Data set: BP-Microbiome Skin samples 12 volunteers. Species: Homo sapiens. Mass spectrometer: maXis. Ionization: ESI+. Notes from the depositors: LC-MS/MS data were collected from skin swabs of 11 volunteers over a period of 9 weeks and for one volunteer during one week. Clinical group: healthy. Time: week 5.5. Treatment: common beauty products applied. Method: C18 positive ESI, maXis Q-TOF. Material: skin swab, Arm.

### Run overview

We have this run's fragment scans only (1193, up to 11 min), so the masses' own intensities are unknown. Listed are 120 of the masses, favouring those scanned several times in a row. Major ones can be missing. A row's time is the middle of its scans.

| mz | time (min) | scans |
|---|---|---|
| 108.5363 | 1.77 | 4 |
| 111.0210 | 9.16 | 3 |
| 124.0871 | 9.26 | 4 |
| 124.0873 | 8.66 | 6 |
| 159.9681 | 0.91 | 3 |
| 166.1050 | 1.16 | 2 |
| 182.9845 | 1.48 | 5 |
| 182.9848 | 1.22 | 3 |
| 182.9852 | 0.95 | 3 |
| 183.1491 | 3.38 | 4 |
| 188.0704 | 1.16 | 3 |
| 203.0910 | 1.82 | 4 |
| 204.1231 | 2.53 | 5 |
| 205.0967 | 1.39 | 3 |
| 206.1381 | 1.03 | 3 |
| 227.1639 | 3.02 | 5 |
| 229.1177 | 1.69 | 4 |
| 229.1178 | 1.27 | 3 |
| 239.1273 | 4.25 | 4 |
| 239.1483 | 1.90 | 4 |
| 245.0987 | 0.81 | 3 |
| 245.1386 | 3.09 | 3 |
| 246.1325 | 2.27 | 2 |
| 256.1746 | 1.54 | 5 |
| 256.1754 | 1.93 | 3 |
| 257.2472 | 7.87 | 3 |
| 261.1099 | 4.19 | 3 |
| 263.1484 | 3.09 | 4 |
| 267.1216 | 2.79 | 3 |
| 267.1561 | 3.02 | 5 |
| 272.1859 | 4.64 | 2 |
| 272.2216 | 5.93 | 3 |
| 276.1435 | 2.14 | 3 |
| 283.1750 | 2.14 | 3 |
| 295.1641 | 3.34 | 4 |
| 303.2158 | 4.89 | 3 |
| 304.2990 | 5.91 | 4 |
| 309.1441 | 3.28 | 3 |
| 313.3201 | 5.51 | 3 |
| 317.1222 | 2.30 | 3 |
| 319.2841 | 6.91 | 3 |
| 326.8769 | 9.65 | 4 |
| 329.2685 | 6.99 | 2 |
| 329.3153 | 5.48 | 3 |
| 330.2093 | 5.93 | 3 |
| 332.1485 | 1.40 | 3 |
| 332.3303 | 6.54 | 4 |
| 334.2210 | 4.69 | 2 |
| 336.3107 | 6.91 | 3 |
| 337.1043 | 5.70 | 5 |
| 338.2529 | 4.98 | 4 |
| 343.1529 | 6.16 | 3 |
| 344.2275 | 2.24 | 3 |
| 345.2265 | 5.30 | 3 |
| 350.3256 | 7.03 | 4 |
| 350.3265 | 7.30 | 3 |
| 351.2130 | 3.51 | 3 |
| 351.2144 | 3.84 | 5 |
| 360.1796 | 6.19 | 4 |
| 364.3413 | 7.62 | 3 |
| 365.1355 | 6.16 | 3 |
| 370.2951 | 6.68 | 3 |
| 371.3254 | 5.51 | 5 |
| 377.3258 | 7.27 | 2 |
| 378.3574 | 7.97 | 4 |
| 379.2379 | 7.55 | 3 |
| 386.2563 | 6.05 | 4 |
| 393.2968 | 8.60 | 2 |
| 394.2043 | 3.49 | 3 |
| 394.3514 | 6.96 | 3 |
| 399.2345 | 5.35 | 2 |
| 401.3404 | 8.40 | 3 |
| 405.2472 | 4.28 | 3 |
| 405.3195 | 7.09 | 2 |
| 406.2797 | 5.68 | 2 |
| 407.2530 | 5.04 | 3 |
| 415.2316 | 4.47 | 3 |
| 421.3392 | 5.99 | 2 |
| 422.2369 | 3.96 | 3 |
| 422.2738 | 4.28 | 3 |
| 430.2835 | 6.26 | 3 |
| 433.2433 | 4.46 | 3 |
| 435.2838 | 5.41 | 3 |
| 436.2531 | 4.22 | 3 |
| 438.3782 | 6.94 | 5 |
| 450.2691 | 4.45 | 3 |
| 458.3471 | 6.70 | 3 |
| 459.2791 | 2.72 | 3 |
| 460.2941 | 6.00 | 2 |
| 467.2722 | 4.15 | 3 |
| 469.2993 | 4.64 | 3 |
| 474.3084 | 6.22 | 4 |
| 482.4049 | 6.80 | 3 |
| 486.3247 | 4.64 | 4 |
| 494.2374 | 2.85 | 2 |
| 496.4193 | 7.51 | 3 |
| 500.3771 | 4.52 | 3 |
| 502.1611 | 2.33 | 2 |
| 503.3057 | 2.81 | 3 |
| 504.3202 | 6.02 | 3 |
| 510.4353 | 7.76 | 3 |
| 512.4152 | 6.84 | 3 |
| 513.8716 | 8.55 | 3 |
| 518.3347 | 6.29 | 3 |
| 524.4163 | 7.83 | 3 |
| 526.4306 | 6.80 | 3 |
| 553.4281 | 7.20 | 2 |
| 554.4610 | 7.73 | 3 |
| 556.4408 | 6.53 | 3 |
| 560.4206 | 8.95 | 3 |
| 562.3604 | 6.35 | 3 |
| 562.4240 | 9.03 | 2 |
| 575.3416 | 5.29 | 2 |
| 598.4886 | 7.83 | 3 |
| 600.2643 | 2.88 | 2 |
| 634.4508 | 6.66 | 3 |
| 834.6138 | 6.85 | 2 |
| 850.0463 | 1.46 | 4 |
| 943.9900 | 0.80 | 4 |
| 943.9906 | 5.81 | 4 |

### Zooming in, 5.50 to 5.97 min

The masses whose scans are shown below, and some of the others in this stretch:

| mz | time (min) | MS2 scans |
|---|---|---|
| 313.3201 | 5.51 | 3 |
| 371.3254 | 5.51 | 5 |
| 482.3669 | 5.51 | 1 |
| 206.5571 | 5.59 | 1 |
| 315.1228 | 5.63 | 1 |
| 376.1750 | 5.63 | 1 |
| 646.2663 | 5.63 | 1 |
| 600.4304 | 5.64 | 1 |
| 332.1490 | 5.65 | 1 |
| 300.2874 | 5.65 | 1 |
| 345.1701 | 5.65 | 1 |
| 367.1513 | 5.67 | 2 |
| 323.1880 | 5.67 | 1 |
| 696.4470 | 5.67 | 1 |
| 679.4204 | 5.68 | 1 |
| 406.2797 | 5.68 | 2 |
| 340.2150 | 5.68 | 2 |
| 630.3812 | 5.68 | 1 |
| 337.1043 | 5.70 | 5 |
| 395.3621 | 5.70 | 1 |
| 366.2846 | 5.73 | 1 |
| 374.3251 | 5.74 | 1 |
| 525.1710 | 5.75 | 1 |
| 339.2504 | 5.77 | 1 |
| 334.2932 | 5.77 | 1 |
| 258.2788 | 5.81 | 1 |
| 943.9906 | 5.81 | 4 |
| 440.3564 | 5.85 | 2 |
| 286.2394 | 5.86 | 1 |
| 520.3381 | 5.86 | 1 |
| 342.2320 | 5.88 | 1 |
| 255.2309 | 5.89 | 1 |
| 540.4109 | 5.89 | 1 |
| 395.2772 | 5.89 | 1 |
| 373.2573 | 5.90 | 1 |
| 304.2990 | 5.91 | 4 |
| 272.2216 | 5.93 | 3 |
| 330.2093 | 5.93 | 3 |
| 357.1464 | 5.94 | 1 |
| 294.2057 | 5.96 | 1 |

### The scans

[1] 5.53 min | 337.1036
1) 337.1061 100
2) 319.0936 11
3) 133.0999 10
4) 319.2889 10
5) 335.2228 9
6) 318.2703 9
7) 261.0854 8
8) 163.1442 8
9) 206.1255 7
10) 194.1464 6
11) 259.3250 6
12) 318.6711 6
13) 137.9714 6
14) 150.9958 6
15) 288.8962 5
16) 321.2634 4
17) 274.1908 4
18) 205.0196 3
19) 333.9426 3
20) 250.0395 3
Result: Composition C18H18NaO5+; not identified further. This ion alone may not settle the call.

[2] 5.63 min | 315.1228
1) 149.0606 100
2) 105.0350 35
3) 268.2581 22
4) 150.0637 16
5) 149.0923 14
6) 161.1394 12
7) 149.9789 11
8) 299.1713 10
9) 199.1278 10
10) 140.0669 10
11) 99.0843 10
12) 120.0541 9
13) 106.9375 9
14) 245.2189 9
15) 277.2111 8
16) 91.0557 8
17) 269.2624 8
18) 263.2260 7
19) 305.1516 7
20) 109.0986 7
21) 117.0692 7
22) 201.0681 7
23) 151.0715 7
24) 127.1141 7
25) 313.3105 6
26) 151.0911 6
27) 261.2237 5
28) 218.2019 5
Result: Tentatively Diethylene glycol dibenzoate, O=C(OCCOCCOC(=O)c1ccccc1)c1ccccc1 (C18H18O5, [M+H]+). Much of the strong signal is not assigned to this ion.

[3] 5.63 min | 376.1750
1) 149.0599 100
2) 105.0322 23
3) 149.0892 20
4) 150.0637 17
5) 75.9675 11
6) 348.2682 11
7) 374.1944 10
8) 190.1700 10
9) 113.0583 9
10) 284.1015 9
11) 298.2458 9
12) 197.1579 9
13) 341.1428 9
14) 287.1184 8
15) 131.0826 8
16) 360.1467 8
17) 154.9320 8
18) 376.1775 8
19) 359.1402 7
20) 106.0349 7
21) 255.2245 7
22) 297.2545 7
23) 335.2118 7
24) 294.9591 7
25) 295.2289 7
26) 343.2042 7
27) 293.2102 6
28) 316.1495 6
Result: Ion formula probably C20H26NO6+.
Peak formulas, by exact mass:
105.0322 C7H5O+
113.0583 C6H9O2+
149.0599 C9H9O2+
360.1467 C19H22NO6+ (CH4 lost)
376.1775 C20H26NO6+ (precursor)

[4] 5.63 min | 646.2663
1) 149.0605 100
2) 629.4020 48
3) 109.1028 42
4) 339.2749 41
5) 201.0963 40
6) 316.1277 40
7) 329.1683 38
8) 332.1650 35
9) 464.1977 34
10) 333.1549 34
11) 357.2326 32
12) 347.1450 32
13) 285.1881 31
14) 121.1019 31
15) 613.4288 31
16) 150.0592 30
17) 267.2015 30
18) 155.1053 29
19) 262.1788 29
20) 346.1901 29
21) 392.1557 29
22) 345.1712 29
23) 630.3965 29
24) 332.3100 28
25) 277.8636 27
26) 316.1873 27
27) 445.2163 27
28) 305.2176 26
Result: Comes out with scan 2, and together they fit one molecule, C18H18O5, as [M+H]+ there and [2M+NH4]+ here. Tentatively Diethylene glycol dibenzoate, O=C(OCCOCCOC(=O)c1ccccc1)c1ccccc1 (C18H18O5, [2M+NH4]+). This ion alone may not settle the call.
Peak formulas, by exact mass:
121.1019 C9H13+
149.0605 C9H9O2+
155.1053 C9H15O2+
262.1788 C16H24NO2+
332.1650 C22H22NO2+
333.1549 C15H25O8+
345.1712 C20H25O5+
347.1450 C26H19O+
392.1557 C16H26NO10+
445.2163 C32H29O2+

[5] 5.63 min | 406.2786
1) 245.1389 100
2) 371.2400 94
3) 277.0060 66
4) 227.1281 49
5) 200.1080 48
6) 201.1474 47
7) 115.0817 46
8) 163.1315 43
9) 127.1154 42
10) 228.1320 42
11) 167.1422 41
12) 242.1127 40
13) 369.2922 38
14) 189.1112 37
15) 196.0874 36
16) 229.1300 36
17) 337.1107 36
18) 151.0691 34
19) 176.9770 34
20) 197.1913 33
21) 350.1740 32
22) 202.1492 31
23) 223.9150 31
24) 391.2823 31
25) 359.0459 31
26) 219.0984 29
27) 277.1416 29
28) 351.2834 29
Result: Ion formula probably C20H40NO7+. This scan alone may not settle the call. Much of the strong signal is not assigned to this ion.

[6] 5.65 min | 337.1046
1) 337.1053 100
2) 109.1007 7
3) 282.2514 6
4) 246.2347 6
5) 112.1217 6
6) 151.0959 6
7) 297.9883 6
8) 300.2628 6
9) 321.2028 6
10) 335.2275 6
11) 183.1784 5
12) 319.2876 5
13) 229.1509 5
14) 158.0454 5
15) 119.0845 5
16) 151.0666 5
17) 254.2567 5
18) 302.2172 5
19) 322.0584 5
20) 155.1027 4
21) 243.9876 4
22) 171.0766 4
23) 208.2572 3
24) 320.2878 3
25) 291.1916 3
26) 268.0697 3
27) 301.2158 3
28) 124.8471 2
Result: Appears at about the same time as scan 2, and the two masses fit one molecule, C18H18O5, as [M+H]+ there and [M+Na]+ here. So this ion is probably C18H18NaO5+.

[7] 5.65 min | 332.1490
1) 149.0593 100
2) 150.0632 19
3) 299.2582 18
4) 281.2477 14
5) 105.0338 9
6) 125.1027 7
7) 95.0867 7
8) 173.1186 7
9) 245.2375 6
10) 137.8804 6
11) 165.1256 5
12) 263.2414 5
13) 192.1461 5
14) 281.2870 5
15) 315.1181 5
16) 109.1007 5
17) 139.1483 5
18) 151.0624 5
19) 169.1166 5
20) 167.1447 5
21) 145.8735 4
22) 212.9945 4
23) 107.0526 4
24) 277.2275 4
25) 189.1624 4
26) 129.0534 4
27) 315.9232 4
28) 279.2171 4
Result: Appears at about the same time as scan 2, and the two masses fit one molecule, C18H18O5, as [M+H]+ there and [M+NH4]+ here. That would make the ion C18H22NO5+.
Peak formulas, by exact mass:
95.0867 C7H11+
105.0338 C7H5O+
109.1007 C8H13+
149.0593 C9H9O2+
173.1186 C9H17O3+

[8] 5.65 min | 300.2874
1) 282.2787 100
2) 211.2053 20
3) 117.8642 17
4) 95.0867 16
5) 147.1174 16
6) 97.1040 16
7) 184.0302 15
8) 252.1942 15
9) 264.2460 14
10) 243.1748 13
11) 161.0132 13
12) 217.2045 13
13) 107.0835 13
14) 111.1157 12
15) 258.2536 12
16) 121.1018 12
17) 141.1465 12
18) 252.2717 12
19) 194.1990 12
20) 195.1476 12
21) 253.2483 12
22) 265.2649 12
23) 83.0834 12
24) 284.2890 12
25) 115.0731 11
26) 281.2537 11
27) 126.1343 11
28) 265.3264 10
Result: Ion formula probably C18H38NO2+.

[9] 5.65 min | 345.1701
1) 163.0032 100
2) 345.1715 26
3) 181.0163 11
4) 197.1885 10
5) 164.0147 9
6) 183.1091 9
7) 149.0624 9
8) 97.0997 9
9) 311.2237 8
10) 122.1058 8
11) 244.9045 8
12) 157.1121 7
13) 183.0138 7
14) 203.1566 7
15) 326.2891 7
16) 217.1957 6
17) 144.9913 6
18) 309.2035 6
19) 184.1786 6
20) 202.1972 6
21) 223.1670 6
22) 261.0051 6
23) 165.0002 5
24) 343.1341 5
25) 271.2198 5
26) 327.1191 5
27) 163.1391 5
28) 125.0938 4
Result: Likely formula C15H30O5S ([M+Na]+, ion C15H30NaO5S+). This ion alone may not settle the call.
Peak formulas, by exact mass:
97.0997 C7H13+
125.0938 C6H14NaO+
149.0624 C6H13O2S+
181.0163 C5H9O5S+
197.1885 C13H25O+
345.1715 C15H30NaO5S+ (precursor)

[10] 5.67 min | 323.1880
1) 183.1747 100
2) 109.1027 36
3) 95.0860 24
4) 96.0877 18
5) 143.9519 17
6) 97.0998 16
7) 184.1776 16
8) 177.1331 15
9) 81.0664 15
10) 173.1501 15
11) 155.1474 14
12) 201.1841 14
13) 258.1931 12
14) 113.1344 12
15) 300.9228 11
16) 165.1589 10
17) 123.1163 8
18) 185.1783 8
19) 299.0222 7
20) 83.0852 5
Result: Appears at about the same time as scan 9, and the two masses fit one molecule, C15H30O5S, as [M+Na]+ there and [M+H]+ here. Going by this scan only: Small ions: 97.0998 C7H13+, 95.0860 C7H11+, 83.0852 C6H11+.

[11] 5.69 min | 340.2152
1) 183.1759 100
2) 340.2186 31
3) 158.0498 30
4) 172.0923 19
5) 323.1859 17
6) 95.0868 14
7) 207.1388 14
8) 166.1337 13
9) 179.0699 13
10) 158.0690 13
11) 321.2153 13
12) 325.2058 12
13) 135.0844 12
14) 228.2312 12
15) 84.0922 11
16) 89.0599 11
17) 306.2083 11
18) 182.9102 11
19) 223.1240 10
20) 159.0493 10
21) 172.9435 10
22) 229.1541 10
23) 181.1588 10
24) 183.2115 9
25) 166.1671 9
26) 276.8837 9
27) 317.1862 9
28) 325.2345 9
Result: Elutes with scan 9, and the two masses fit one molecule, C15H30O5S, as [M+Na]+ there and [M+NH4]+ here. The ion is then C15H34NO5S+.

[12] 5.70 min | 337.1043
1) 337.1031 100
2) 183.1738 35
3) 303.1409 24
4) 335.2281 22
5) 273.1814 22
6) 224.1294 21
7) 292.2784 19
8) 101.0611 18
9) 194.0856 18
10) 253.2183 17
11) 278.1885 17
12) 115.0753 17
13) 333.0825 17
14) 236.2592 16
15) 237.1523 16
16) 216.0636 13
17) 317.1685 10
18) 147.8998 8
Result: Elutes with scan 2, and together they fit one molecule, C18H18O5, as [M+H]+ there and [M+Na]+ here. So this ion is probably C18H18NaO5+.

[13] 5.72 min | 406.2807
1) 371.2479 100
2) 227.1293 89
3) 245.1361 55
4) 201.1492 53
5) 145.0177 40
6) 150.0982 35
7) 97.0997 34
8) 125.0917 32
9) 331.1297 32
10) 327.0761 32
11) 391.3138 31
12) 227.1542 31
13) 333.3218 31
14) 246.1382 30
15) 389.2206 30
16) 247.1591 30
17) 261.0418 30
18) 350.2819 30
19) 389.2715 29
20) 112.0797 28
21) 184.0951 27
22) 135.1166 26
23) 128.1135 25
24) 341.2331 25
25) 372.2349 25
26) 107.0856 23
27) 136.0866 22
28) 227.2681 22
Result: Composition C20H40NO7+; not identified further. This scan alone may not settle the call. Much of the strong signal is not assigned to this ion.

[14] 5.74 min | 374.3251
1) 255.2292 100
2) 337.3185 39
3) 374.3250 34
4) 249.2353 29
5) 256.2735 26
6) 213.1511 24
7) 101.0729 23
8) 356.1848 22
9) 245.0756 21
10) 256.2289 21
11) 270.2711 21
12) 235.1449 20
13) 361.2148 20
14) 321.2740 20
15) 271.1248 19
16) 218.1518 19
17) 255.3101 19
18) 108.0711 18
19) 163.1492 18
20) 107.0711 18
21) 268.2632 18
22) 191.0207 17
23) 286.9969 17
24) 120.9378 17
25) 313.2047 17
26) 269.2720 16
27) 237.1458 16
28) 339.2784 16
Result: Ion formula probably C21H44NO4+. This scan alone may not settle the call. Much of the strong signal is not assigned to this ion.

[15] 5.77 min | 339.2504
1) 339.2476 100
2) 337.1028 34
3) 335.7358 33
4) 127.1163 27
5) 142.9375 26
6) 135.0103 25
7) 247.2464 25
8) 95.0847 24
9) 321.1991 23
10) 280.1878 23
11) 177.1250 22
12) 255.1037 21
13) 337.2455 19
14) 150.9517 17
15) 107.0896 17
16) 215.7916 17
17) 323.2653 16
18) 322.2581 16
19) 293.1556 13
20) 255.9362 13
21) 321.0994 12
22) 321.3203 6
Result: Ion formula probably C18H36NaO4+. This ion alone may not settle the call. Much of the strong signal is not assigned to this ion.

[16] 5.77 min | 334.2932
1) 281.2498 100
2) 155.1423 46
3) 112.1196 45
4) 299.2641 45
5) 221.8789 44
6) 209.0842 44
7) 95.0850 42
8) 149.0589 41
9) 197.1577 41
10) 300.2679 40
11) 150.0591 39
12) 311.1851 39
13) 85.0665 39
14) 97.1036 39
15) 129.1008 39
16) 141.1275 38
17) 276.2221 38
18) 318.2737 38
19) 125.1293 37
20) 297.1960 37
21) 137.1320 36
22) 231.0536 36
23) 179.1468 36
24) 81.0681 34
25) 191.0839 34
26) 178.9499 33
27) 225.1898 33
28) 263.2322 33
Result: Ion formula probably C18H40NO4+. This scan alone may not settle the call. Much of the strong signal is not assigned to this ion.

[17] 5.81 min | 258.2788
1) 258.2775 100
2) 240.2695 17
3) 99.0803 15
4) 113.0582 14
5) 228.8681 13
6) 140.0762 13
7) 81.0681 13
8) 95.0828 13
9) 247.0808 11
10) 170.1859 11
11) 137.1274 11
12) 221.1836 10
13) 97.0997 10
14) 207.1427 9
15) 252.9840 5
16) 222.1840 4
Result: Ion formula probably C16H36NO+.

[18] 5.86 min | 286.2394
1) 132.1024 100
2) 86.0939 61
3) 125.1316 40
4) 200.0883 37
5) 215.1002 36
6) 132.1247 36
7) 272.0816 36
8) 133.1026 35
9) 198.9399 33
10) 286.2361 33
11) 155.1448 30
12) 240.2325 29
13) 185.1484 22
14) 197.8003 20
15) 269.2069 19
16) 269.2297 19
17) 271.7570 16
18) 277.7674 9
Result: Ion formula probably C16H32NO3+. Much of the strong signal is not assigned to this ion.

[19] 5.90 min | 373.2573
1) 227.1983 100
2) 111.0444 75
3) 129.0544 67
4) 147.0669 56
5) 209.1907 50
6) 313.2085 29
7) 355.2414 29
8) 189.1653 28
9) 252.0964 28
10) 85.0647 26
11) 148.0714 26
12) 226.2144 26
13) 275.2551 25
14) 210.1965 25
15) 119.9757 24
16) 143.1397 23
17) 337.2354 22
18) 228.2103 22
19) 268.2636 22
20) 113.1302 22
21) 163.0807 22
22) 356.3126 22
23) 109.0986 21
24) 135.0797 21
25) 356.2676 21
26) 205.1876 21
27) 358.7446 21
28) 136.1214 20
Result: Ion formula probably C20H37O6+.

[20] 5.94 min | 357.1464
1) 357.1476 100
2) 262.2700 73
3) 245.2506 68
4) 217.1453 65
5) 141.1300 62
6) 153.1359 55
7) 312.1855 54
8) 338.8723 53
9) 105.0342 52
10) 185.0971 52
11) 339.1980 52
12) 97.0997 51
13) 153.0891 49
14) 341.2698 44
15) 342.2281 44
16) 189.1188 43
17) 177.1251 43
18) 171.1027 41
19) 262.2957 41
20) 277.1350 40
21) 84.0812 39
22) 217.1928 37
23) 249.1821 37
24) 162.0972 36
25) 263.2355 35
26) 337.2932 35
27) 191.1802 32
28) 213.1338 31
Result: Small ions: 97.0997 C7H13+, 84.0812 C5H10N+.

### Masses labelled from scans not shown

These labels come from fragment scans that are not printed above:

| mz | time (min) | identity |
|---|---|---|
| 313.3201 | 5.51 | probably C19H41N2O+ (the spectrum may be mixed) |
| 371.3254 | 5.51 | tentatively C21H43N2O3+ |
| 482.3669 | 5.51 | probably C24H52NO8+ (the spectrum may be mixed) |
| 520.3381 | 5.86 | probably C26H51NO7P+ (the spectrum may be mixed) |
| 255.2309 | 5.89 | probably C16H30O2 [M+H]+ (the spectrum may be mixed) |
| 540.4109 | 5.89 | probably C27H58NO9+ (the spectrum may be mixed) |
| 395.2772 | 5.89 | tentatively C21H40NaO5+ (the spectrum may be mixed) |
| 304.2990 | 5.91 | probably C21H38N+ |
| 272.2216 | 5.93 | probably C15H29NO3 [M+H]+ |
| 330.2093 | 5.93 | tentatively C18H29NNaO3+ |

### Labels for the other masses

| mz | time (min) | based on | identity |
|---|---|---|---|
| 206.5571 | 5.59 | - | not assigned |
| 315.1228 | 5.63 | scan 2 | tentatively Diethylene glycol dibenzoate, C18H18O5 [M+H]+ (the spectrum may be mixed), usually a lab contaminant |
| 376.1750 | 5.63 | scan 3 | tentatively C20H26NO6+ |
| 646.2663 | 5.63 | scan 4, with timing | probably [2M+NH4]+ of the molecule that gives 315.1228 (tentatively Diethylene glycol dibenzoate), usually a lab contaminant |
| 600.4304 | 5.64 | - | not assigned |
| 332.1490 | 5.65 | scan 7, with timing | probably [M+NH4]+ of the molecule that gives 315.1228 (tentatively Diethylene glycol dibenzoate), usually a lab contaminant |
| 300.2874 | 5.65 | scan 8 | tentatively C18H38NO2+ |
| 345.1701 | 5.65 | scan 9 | probably C15H30O5S [M+Na]+ |
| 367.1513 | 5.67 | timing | probably [M+2Na-H]+ of the molecule that gives 345.1701 (C15H30O5S) |
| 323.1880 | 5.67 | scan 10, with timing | probably [M+H]+ of the molecule that gives 345.1701 (C15H30O5S) |
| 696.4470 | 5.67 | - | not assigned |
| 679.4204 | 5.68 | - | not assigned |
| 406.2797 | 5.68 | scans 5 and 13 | tentatively C20H40NO7+ (the spectrum may be mixed) |
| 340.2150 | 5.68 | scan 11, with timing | probably [M+NH4]+ of the molecule that gives 345.1701 (C15H30O5S) |
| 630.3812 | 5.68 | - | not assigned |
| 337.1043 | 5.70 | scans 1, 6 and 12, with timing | probably [M+Na]+ of the molecule that gives 315.1228 (tentatively Diethylene glycol dibenzoate), usually a lab contaminant |
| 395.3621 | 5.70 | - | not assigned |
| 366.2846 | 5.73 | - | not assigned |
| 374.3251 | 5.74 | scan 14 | tentatively C21H44NO4+ (the spectrum may be mixed) |
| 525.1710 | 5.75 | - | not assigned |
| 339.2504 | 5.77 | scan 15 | tentatively C18H36NaO4+ (the spectrum may be mixed) |
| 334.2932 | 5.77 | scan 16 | tentatively C18H40NO4+ (the spectrum may be mixed) |
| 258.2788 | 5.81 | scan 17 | tentatively C16H36NO+ |
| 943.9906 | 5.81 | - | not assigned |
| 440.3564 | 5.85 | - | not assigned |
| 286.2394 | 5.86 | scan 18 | tentatively C16H32NO3+ (the spectrum may be mixed) |
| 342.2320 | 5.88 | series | probably a PEG-type polymer or detergent, in a series 44.026 Da apart in neutral mass |
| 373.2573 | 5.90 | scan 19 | tentatively C20H37O6+ |
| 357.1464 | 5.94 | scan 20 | not assigned |
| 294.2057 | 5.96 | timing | probably [M+Na]+ of the molecule that gives 272.2216 (C15H29NO3) |

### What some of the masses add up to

- At 5.63 min, 4 masses probably come from one molecule, tentatively Diethylene glycol dibenzoate (C18H18O5), usually a lab contaminant: 315.1228 [M+H]+, 337.1043 [M+Na]+, 332.1490 [M+NH4]+ and 646.2663 [2M+NH4]+.
- At 5.65 min, 4 masses probably come from one molecule, C15H30O5S: 345.1701 [M+Na]+, 323.1880 [M+H]+, 340.2150 [M+NH4]+ and 367.1513 [M+2Na-H]+.
- At 5.93 min, 2 masses probably come from one molecule, C15H29NO3: 272.2216 [M+H]+ and 294.2057 [M+Na]+.